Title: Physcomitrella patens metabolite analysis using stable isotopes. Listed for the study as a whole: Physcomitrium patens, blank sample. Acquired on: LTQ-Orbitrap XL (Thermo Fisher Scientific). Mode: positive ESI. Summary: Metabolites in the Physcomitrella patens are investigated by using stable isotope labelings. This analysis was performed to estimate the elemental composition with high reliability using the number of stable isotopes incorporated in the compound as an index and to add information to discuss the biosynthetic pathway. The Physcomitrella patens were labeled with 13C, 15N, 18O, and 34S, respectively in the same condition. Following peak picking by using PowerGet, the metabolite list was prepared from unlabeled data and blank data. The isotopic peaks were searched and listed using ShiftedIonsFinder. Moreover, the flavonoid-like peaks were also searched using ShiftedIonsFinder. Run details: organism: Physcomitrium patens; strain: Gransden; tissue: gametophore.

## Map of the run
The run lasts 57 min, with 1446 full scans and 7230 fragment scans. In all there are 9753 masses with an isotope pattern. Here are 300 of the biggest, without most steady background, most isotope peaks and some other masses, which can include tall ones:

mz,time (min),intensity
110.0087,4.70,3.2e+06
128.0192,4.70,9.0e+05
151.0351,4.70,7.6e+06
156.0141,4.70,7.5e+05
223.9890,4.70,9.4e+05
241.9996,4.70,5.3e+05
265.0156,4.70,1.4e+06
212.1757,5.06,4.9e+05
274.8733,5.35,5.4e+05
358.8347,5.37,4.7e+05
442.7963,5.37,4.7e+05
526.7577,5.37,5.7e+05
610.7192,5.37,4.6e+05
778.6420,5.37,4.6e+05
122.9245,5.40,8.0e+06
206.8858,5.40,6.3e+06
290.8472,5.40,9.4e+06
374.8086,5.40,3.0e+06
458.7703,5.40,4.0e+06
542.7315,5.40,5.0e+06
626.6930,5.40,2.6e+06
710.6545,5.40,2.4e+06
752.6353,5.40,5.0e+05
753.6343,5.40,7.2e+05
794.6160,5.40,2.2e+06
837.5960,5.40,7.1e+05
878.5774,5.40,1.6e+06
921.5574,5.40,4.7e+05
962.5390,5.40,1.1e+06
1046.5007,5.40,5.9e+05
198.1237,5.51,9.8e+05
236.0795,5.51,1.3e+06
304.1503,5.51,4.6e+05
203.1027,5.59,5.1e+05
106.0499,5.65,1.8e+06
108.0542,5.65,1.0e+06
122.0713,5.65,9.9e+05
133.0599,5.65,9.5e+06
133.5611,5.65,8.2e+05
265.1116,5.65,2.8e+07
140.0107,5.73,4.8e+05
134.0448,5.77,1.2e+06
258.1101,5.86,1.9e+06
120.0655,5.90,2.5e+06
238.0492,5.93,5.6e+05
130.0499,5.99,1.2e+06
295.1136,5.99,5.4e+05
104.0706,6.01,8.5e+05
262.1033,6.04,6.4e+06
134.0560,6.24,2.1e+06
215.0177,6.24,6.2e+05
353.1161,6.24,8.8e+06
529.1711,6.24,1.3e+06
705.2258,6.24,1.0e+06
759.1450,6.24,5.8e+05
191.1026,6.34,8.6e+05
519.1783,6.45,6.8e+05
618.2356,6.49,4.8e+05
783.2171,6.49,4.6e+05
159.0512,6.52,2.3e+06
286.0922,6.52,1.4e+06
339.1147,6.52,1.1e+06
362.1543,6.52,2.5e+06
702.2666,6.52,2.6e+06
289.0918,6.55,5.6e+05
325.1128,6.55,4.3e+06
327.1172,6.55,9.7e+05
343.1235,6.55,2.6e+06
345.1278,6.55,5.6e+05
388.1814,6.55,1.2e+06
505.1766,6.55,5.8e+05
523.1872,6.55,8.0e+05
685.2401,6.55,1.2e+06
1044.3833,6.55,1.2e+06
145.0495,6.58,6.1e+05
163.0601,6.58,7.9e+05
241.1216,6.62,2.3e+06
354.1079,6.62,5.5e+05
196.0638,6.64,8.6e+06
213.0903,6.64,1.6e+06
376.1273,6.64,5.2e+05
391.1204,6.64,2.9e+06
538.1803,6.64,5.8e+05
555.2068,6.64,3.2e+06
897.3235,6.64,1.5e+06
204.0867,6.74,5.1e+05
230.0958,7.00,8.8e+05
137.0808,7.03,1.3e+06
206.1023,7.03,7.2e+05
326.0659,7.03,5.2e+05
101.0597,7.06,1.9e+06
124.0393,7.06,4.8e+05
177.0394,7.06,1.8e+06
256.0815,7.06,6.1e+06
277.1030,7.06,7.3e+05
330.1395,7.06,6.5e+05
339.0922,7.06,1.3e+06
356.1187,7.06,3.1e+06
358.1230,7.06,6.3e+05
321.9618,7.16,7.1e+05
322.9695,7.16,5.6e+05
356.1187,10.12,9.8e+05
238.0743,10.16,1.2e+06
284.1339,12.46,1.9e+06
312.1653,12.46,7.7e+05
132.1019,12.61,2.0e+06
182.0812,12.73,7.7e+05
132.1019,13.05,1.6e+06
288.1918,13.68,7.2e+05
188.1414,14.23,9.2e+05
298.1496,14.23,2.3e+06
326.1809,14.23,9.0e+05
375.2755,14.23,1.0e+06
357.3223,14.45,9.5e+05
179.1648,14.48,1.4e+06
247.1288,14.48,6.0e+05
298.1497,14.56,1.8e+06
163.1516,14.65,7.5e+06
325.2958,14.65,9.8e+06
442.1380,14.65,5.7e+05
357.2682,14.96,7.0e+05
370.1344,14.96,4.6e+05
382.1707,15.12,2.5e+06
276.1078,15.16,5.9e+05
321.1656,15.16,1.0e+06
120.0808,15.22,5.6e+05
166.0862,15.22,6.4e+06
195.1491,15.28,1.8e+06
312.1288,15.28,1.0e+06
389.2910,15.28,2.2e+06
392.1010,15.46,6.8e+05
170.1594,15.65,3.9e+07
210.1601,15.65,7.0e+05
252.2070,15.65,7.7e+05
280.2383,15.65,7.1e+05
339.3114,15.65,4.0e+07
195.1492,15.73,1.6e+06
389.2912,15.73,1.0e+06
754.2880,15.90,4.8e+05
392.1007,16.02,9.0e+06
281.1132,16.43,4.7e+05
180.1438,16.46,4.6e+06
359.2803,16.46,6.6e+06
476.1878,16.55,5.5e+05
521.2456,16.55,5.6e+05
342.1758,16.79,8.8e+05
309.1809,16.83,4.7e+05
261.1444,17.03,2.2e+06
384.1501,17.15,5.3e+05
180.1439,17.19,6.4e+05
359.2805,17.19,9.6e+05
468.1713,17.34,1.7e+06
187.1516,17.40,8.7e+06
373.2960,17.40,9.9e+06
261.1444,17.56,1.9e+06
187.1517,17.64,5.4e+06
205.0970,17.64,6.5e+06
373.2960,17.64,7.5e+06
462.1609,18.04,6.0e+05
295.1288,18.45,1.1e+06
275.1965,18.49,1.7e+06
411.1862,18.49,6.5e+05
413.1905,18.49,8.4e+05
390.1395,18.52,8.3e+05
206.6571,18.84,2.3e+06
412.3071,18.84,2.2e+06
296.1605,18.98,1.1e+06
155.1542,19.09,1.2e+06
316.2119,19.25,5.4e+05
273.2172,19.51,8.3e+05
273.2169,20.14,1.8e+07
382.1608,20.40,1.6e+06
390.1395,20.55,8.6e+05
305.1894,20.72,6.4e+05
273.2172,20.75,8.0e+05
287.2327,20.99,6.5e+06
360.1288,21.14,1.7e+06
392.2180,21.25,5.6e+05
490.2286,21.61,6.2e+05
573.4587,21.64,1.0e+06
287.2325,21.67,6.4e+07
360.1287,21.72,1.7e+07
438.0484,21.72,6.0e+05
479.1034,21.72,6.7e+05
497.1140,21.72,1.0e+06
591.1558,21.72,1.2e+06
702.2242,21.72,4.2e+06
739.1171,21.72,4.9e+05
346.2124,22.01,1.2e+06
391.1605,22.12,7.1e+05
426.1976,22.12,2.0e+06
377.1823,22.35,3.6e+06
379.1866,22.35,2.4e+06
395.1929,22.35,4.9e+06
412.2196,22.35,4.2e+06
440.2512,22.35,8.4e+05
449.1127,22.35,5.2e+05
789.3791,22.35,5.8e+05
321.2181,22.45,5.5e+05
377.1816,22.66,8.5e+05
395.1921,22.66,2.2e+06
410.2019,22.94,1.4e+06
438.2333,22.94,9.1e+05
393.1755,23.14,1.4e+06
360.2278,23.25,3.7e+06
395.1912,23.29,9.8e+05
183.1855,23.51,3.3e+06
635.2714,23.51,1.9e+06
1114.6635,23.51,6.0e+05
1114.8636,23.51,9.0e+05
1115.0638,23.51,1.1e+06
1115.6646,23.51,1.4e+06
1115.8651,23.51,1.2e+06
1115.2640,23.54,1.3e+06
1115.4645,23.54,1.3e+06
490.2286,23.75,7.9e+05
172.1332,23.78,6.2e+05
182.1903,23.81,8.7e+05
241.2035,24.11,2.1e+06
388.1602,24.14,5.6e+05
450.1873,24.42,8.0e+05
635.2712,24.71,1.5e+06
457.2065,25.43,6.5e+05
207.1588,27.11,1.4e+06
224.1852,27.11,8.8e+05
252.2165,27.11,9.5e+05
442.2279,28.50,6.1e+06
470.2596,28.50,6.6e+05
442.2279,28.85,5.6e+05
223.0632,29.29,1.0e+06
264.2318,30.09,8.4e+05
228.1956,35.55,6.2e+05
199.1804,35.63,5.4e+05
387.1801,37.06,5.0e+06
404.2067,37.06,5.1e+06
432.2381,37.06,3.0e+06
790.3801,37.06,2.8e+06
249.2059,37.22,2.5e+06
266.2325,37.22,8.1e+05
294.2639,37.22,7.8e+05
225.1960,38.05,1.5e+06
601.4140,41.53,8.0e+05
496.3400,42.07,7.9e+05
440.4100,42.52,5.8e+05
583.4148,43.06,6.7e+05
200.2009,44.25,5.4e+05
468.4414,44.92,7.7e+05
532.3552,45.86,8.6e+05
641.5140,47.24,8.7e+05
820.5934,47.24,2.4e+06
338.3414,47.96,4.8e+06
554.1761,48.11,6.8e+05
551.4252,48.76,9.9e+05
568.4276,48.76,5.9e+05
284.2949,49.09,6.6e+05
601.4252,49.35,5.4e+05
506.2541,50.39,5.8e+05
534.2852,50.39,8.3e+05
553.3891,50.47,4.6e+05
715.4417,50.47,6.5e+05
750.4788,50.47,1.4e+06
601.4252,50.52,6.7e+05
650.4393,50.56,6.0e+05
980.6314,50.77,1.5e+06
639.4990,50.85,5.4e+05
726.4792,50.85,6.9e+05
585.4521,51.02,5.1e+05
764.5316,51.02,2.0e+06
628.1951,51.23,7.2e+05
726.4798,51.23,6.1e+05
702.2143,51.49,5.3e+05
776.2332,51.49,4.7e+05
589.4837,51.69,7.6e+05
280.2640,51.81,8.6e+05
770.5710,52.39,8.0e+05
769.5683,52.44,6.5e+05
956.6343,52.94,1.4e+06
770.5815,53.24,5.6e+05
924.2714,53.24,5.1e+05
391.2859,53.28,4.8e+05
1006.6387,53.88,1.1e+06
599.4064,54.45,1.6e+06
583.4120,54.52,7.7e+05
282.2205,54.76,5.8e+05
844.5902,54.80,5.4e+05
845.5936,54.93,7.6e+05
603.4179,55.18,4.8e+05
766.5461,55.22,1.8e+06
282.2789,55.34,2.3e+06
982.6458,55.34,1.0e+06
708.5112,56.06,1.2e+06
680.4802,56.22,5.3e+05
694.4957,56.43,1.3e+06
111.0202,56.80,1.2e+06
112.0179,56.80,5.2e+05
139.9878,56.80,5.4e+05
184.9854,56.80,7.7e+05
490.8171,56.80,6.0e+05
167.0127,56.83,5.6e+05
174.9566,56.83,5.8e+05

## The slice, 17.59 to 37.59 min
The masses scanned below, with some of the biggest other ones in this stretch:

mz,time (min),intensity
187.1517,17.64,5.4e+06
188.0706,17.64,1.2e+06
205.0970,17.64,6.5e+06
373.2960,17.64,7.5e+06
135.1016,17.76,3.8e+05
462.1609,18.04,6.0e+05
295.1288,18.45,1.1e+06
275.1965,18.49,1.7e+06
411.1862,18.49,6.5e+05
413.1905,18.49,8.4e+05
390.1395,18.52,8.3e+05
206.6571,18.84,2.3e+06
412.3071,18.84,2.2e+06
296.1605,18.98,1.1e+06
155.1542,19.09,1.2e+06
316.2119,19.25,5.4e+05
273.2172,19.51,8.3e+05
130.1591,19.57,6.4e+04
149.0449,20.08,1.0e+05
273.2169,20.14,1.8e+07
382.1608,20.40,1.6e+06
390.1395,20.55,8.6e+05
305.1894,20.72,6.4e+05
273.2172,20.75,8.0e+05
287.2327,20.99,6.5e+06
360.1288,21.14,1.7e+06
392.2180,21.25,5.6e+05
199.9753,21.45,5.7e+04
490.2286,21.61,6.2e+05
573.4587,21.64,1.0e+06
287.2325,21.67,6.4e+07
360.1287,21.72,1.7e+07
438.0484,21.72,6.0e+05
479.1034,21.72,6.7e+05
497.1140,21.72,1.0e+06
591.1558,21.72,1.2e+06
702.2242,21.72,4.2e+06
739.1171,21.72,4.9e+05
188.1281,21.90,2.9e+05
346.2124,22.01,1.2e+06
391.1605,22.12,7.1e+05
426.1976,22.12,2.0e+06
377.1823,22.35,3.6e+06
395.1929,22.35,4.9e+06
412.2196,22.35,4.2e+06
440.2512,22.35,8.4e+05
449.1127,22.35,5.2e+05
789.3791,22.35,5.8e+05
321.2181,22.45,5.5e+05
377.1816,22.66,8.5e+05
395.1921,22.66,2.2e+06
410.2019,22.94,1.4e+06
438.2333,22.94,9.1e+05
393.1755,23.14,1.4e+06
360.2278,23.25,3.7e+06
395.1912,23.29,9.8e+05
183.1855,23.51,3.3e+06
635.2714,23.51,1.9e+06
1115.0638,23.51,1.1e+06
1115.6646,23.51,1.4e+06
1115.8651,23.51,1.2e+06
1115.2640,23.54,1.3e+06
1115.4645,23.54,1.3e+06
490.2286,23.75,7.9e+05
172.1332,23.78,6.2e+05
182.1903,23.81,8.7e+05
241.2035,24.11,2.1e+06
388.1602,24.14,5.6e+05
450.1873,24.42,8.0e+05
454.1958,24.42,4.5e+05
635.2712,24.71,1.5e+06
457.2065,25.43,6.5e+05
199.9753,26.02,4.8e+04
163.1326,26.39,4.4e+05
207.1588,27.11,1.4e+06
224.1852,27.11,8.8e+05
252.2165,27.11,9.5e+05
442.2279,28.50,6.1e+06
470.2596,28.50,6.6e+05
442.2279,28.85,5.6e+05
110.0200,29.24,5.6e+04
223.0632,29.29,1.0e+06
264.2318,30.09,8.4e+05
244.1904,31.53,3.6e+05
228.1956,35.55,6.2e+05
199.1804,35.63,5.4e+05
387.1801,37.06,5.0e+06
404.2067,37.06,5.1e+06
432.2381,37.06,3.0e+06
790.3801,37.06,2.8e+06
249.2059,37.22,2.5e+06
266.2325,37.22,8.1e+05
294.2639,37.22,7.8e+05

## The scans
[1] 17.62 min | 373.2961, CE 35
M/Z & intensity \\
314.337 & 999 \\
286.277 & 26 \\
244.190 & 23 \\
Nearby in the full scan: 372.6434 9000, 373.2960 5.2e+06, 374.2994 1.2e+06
Tentative composition C22H37N4O+. A better scan would help confirm this. Some main peaks are unassigned, so the spectrum may be mixed.

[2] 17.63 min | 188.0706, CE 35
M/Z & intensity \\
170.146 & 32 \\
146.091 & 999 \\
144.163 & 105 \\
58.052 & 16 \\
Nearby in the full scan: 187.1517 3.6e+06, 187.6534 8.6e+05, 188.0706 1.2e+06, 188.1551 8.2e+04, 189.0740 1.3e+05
The ion is C11H10NO2+. Another ion of the same compound would help confirm this. Some main peaks are unassigned, so the spectrum may be mixed. The spectrum may be mixed.

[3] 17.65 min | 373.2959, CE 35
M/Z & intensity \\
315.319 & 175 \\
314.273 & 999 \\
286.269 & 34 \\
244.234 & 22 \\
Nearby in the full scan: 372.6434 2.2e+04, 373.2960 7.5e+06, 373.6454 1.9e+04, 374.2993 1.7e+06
Tentative composition C22H37N4O+. A better scan would help confirm this. (p = 0.85)

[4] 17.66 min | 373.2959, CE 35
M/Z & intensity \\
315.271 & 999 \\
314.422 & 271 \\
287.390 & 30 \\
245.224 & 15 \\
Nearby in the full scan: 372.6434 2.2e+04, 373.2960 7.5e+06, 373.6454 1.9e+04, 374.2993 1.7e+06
Tentative composition C22H37N4O+. A better scan would help confirm this.

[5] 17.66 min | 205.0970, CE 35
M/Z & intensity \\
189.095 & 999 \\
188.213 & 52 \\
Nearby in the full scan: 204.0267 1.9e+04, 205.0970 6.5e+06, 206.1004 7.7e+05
The ion is C11H13N2O2+. A better scan would help confirm this. Some main peaks are unassigned, so the spectrum may be mixed.

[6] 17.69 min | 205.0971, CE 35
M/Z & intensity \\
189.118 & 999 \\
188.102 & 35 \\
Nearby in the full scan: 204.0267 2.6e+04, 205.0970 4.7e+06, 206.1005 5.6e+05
The ion is C11H13N2O2+. A better scan would help confirm this. Some main peaks are unassigned, so the spectrum may be mixed.

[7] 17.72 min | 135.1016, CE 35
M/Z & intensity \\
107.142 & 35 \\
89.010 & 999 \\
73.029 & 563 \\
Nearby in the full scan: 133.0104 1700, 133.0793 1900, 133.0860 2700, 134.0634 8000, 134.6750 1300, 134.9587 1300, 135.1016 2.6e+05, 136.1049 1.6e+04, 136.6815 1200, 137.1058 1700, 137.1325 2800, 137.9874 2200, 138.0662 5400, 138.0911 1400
Tentative composition C6H15O3+. Some main peaks are unassigned, so the spectrum may be mixed.

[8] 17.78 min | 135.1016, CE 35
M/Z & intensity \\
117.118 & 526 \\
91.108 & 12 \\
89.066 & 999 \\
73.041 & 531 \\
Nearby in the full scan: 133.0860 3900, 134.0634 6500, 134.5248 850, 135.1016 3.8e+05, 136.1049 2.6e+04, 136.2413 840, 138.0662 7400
Tentative composition C6H15O3+. A better scan would help confirm this. Some main peaks are unassigned, so the spectrum may be mixed.

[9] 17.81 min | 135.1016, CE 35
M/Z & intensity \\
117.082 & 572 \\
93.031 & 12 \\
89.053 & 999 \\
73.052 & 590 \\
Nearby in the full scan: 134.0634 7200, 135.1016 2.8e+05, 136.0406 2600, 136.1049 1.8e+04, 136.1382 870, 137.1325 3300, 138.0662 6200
The ion is C6H15O3+. A better scan would help confirm this. Some main peaks are unassigned, so the spectrum may be mixed.

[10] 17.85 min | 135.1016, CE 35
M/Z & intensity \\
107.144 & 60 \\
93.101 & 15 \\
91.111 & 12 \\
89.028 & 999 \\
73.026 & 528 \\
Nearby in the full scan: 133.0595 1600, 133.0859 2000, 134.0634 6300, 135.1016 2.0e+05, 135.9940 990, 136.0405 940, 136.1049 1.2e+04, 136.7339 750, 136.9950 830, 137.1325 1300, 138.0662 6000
Tentative composition C6H15O3+. A better scan would help confirm this. Some main peaks are unassigned, so the spectrum may be mixed.

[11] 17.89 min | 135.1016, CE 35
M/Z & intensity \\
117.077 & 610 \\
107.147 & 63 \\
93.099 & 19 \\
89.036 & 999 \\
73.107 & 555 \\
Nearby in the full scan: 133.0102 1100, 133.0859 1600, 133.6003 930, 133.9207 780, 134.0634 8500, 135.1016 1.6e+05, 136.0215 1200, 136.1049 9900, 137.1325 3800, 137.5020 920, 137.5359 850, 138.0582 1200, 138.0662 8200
The ion is C6H15O3+. A better scan would help confirm this. Some main peaks are unassigned, so the spectrum may be mixed.

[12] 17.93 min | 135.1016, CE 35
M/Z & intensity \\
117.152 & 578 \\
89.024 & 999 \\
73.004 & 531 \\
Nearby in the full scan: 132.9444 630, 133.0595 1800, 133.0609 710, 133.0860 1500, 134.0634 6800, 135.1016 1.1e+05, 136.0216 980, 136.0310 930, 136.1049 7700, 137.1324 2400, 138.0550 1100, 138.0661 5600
The ion is C6H15O3+. A better scan would help confirm this. Some main peaks are unassigned, so the spectrum may be mixed.

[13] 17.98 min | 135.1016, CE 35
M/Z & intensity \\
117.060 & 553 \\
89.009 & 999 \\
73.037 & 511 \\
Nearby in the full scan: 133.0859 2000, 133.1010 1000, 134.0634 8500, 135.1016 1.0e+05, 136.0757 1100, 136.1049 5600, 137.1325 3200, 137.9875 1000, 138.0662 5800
Tentative composition C6H15O3+. Some main peaks are unassigned, so the spectrum may be mixed.

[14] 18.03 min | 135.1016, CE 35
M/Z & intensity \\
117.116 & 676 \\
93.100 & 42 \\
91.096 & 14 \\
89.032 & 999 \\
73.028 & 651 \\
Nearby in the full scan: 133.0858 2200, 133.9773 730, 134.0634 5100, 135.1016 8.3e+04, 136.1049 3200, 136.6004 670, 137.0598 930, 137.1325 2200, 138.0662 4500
The ion is C6H15O3+. A better scan would help confirm this. Some main peaks are unassigned, so the spectrum may be mixed.

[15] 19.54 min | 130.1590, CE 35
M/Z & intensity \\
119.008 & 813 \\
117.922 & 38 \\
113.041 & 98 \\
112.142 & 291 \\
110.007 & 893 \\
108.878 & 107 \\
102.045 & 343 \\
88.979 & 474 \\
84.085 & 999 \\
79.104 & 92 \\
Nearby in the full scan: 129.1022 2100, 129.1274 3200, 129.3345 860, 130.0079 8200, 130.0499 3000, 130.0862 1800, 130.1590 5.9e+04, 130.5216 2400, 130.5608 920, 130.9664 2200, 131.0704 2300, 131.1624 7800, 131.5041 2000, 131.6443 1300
Tentative composition C8H20N+. Some main peaks are unassigned, so the spectrum may be mixed.

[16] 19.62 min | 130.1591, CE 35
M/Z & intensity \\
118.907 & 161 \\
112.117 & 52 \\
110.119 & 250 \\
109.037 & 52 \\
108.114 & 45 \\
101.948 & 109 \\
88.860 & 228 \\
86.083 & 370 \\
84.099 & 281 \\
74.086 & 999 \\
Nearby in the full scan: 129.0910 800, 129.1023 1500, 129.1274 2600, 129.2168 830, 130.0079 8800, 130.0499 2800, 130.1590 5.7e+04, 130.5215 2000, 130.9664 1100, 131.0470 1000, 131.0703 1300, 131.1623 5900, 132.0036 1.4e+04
Tentative composition C8H20N+. Some main peaks are unassigned, so the spectrum may be mixed.

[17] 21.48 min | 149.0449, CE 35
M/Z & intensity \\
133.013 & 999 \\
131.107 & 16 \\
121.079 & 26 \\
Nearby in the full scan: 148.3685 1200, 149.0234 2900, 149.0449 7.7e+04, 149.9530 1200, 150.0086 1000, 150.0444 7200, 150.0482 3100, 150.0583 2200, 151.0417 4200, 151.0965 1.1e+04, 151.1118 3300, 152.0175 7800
Tentative composition C5H9O5+. (p = 0.56).
Annotated peaks:
  133.013 = C4H5O5+

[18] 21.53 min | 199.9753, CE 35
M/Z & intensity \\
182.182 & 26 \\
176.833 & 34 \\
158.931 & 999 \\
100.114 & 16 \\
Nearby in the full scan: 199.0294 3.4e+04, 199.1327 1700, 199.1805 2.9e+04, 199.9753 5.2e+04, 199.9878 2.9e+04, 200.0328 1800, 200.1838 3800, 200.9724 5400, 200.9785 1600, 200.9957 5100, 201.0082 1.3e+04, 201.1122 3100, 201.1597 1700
Reads as inorganic or metal-containing ion. (p = 0.65) The spectrum may be mixed.

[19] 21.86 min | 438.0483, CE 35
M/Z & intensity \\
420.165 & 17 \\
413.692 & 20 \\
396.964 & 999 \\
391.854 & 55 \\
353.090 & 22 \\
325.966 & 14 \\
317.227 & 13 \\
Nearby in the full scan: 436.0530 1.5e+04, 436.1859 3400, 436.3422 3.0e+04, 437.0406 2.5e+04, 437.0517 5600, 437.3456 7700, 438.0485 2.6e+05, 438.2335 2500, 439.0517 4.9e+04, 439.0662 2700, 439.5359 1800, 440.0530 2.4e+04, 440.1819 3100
Reads as inorganic or metal-containing ion. (p = 0.65)

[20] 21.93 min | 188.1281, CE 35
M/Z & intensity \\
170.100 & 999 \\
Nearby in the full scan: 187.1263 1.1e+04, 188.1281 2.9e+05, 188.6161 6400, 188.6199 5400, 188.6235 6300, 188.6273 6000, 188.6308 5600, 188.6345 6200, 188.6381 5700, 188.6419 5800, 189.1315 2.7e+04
Tentative composition C9H18NO3+. A better scan would help confirm this. Some main peaks are unassigned, so the spectrum may be mixed.

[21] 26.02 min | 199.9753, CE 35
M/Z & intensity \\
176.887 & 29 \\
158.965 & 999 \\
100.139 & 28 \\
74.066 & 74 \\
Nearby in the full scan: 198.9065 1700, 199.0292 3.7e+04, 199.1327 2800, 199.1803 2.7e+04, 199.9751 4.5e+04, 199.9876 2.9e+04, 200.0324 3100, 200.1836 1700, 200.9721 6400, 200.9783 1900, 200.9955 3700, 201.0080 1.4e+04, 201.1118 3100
Reads as inorganic or metal-containing ion. (p = 0.65) The spectrum may be mixed.

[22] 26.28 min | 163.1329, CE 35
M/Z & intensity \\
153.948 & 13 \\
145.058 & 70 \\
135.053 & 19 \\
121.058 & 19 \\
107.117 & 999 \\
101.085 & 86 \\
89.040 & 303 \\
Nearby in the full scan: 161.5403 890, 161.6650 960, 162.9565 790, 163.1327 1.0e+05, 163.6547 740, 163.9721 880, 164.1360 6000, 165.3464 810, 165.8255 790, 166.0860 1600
Tentative composition C8H19O3+. Some main peaks are unassigned, so the spectrum may be mixed.

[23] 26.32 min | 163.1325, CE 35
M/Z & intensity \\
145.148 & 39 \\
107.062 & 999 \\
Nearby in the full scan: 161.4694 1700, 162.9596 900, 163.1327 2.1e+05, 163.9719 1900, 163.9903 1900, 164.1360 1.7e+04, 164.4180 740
Tentative composition C8H19O3+. A better scan would help confirm this. Some main peaks are unassigned, so the spectrum may be mixed.

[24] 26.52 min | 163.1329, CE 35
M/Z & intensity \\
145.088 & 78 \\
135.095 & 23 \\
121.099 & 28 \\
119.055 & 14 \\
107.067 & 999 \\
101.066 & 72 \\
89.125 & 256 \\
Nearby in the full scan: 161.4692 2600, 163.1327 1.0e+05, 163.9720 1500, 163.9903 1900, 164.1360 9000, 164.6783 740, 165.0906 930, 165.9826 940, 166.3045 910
Tentative composition C8H19O3+. Some main peaks are unassigned, so the spectrum may be mixed.

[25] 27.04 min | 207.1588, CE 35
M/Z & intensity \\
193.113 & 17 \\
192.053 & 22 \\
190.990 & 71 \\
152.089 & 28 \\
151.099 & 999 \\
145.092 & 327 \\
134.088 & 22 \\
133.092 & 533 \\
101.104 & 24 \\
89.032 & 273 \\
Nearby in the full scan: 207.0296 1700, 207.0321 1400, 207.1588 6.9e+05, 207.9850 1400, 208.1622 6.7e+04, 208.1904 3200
Tentative composition C10H23O4+. A better scan would help confirm this. Some main peaks are unassigned, so the spectrum may be mixed.

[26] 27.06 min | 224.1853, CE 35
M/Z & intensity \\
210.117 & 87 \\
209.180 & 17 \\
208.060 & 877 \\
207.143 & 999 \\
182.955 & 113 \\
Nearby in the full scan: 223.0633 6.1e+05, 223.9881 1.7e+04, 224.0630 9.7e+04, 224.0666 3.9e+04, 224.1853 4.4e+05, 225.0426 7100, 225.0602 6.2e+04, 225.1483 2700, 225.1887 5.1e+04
Tentative composition C10H26NO4+. Another ion of the same compound would help confirm this. Some main peaks are unassigned, so the spectrum may be mixed.

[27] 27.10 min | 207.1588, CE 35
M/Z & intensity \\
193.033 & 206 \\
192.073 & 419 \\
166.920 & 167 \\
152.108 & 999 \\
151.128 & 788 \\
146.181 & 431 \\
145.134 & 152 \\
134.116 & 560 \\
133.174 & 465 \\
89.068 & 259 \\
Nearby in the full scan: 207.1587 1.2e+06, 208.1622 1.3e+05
Tentative composition C10H23O4+. A better scan would help confirm this. Some main peaks are unassigned, so the spectrum may be mixed.

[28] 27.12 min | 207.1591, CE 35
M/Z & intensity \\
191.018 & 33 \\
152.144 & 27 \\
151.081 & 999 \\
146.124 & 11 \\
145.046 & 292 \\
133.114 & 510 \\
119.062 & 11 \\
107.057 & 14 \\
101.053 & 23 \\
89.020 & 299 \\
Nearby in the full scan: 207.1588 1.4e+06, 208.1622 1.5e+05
Tentative composition C10H23O4+. A better scan would help confirm this. Some main peaks are unassigned, so the spectrum may be mixed.

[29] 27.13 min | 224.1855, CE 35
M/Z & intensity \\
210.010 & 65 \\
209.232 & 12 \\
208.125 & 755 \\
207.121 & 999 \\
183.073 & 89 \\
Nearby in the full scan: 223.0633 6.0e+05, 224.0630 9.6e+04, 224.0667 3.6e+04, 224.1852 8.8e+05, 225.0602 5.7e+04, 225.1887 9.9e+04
Tentative composition C10H26NO4+. Another ion of the same compound would help confirm this. Some main peaks are unassigned, so the spectrum may be mixed.

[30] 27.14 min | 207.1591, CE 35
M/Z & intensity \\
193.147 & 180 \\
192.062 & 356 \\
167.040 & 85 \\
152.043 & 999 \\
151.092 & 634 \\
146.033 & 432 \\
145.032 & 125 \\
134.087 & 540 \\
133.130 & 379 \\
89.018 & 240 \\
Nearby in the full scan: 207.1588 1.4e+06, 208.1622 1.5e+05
Tentative composition C10H23O4+. A better scan would help confirm this. Some main peaks are unassigned, so the spectrum may be mixed.

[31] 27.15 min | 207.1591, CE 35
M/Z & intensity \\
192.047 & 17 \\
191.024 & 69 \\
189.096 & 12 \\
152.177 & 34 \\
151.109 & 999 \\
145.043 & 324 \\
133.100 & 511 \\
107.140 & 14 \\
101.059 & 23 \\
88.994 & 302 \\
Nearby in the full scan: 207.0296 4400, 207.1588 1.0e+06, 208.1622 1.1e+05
Tentative composition C10H23O4+. A better scan would help confirm this. Some main peaks are unassigned, so the spectrum may be mixed.

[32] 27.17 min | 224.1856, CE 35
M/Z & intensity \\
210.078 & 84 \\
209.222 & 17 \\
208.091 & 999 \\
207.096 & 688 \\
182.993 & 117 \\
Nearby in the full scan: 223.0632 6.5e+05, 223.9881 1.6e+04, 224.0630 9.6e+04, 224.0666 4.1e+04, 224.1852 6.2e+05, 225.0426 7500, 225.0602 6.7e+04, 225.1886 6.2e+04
Tentative composition C10H26NO4+. Another ion of the same compound would help confirm this. Some main peaks are unassigned, so the spectrum may be mixed.

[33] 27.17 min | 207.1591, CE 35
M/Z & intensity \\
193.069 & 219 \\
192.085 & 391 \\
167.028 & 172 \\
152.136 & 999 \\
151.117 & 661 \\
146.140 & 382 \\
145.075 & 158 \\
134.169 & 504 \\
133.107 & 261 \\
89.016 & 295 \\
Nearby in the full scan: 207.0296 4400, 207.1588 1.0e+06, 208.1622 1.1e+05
Tentative composition C10H23O4+. A better scan would help confirm this. Some main peaks are unassigned, so the spectrum may be mixed.

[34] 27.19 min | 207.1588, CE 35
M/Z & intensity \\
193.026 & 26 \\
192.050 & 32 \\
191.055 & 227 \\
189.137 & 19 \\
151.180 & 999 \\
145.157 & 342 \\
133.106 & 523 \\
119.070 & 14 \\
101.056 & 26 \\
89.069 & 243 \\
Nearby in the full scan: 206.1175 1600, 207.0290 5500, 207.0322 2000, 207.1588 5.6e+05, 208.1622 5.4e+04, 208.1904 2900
Tentative composition C10H23O4+. A better scan would help confirm this. Some main peaks are unassigned, so the spectrum may be mixed.

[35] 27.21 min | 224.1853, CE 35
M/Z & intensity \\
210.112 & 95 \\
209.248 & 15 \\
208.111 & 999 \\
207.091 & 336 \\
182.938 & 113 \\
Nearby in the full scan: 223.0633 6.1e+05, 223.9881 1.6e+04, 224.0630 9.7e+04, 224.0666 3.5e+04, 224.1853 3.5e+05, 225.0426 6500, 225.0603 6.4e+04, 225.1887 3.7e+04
Tentative composition C10H26NO4+. Another ion of the same compound would help confirm this. Some main peaks are unassigned, so the spectrum may be mixed.

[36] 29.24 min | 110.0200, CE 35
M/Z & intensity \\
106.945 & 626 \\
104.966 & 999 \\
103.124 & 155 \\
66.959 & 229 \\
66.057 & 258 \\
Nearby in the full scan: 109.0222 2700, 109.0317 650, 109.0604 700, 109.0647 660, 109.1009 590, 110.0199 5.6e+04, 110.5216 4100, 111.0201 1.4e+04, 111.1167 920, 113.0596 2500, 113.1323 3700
Reads as inorganic or metal-containing ion. (p = 0.65)

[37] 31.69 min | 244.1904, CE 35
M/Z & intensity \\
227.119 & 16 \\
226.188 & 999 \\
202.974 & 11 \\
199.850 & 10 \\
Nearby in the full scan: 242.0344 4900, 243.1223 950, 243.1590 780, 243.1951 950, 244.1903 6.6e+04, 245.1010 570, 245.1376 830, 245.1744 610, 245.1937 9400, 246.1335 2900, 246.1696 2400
The ion is C13H26NO3+. A better scan would help confirm this. Some main peaks are unassigned, so the spectrum may be mixed.

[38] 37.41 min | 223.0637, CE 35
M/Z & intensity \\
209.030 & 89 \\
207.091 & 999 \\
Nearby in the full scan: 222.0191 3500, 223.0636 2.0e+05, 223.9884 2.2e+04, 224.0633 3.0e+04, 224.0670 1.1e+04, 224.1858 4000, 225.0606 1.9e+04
Reads as siloxane background ion. A better scan would help confirm this. (p = 0.93)

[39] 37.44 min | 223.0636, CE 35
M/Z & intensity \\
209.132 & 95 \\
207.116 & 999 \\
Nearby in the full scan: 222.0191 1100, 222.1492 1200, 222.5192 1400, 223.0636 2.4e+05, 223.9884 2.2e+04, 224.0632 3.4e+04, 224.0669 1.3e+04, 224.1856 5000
Reads as siloxane background ion. A better scan would help confirm this. (p = 0.93)

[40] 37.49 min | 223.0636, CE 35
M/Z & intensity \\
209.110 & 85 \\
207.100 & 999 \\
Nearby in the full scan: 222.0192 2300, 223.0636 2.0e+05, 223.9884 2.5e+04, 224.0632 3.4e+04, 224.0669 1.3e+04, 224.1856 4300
Reads as siloxane background ion. A better scan would help confirm this. (p = 0.93)

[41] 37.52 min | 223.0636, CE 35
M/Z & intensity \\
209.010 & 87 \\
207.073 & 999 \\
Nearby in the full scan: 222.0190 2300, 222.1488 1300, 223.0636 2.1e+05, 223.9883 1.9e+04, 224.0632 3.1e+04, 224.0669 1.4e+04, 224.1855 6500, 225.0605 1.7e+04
Reads as siloxane background ion. A better scan would help confirm this. (p = 0.93)

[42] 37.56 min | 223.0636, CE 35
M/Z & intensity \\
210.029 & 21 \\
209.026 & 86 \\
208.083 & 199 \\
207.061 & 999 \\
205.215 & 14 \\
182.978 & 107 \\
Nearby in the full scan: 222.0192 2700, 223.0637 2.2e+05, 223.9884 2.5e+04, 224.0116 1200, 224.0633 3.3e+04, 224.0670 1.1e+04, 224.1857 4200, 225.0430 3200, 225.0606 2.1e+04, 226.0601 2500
Reads as siloxane background ion. A better scan would help confirm this. (p = 0.93)

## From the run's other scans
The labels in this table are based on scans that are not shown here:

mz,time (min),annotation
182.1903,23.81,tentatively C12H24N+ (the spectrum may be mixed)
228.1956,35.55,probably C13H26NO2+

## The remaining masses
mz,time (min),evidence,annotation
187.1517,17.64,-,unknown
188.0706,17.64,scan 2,probably C11H10NO2+ (the spectrum may be mixed)
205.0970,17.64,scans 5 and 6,probably C11H13N2O2+ (the spectrum may be mixed)
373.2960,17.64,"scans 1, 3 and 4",tentatively C22H37N4O+ (the spectrum may be mixed)
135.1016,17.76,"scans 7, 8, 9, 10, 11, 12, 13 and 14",tentatively C6H15O3+ (the spectrum may be mixed)
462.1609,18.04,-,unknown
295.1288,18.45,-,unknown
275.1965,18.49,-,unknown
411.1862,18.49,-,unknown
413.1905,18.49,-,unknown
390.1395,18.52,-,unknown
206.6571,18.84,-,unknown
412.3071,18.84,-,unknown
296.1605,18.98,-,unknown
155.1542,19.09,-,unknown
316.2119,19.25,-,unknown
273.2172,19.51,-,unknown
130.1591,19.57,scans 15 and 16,tentatively C8H20N+ (the spectrum may be mixed)
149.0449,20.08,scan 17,tentatively C5H9O5+
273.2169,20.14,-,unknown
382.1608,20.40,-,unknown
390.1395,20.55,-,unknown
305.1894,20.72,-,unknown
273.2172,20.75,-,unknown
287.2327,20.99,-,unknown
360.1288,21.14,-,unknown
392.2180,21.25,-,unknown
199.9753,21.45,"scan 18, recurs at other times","probably an inorganic or metal-containing ion (perhaps background, or a peak's tail)"
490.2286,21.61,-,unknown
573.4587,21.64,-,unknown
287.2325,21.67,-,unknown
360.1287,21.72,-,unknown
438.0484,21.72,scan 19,probably an inorganic or metal-containing ion
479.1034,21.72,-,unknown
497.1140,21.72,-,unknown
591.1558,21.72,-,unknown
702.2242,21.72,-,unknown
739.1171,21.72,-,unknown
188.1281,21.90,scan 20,tentatively C9H18NO3+ (the spectrum may be mixed)
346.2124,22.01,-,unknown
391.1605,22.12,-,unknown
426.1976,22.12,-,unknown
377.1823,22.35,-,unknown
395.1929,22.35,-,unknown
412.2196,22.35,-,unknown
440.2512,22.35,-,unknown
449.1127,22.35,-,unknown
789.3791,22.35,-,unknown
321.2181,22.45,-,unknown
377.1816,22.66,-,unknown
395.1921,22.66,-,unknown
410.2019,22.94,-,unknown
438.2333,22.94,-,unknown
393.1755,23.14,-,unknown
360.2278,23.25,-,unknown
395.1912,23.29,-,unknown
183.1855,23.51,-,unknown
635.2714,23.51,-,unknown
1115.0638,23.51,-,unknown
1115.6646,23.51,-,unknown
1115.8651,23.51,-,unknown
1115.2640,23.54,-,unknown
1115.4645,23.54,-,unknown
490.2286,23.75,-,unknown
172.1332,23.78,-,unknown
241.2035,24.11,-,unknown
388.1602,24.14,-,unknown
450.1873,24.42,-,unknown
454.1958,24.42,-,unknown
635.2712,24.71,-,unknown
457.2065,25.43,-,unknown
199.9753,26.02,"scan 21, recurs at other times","probably an inorganic or metal-containing ion (perhaps background, or a peak's tail)"
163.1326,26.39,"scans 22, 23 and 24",tentatively C8H19O3+ (the spectrum may be mixed)
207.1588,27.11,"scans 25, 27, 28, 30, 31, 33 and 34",tentatively C10H23O4+ (the spectrum may be mixed)
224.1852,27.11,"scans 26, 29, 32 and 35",tentatively C10H26NO4+ (the spectrum may be mixed)
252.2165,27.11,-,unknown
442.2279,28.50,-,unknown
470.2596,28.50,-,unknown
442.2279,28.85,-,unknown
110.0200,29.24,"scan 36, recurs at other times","probably an inorganic or metal-containing ion (perhaps background, or a peak's tail)"
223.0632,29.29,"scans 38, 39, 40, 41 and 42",probably a siloxane background ion
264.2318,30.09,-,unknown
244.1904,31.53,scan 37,probably C13H26NO3+ (the spectrum may be mixed)
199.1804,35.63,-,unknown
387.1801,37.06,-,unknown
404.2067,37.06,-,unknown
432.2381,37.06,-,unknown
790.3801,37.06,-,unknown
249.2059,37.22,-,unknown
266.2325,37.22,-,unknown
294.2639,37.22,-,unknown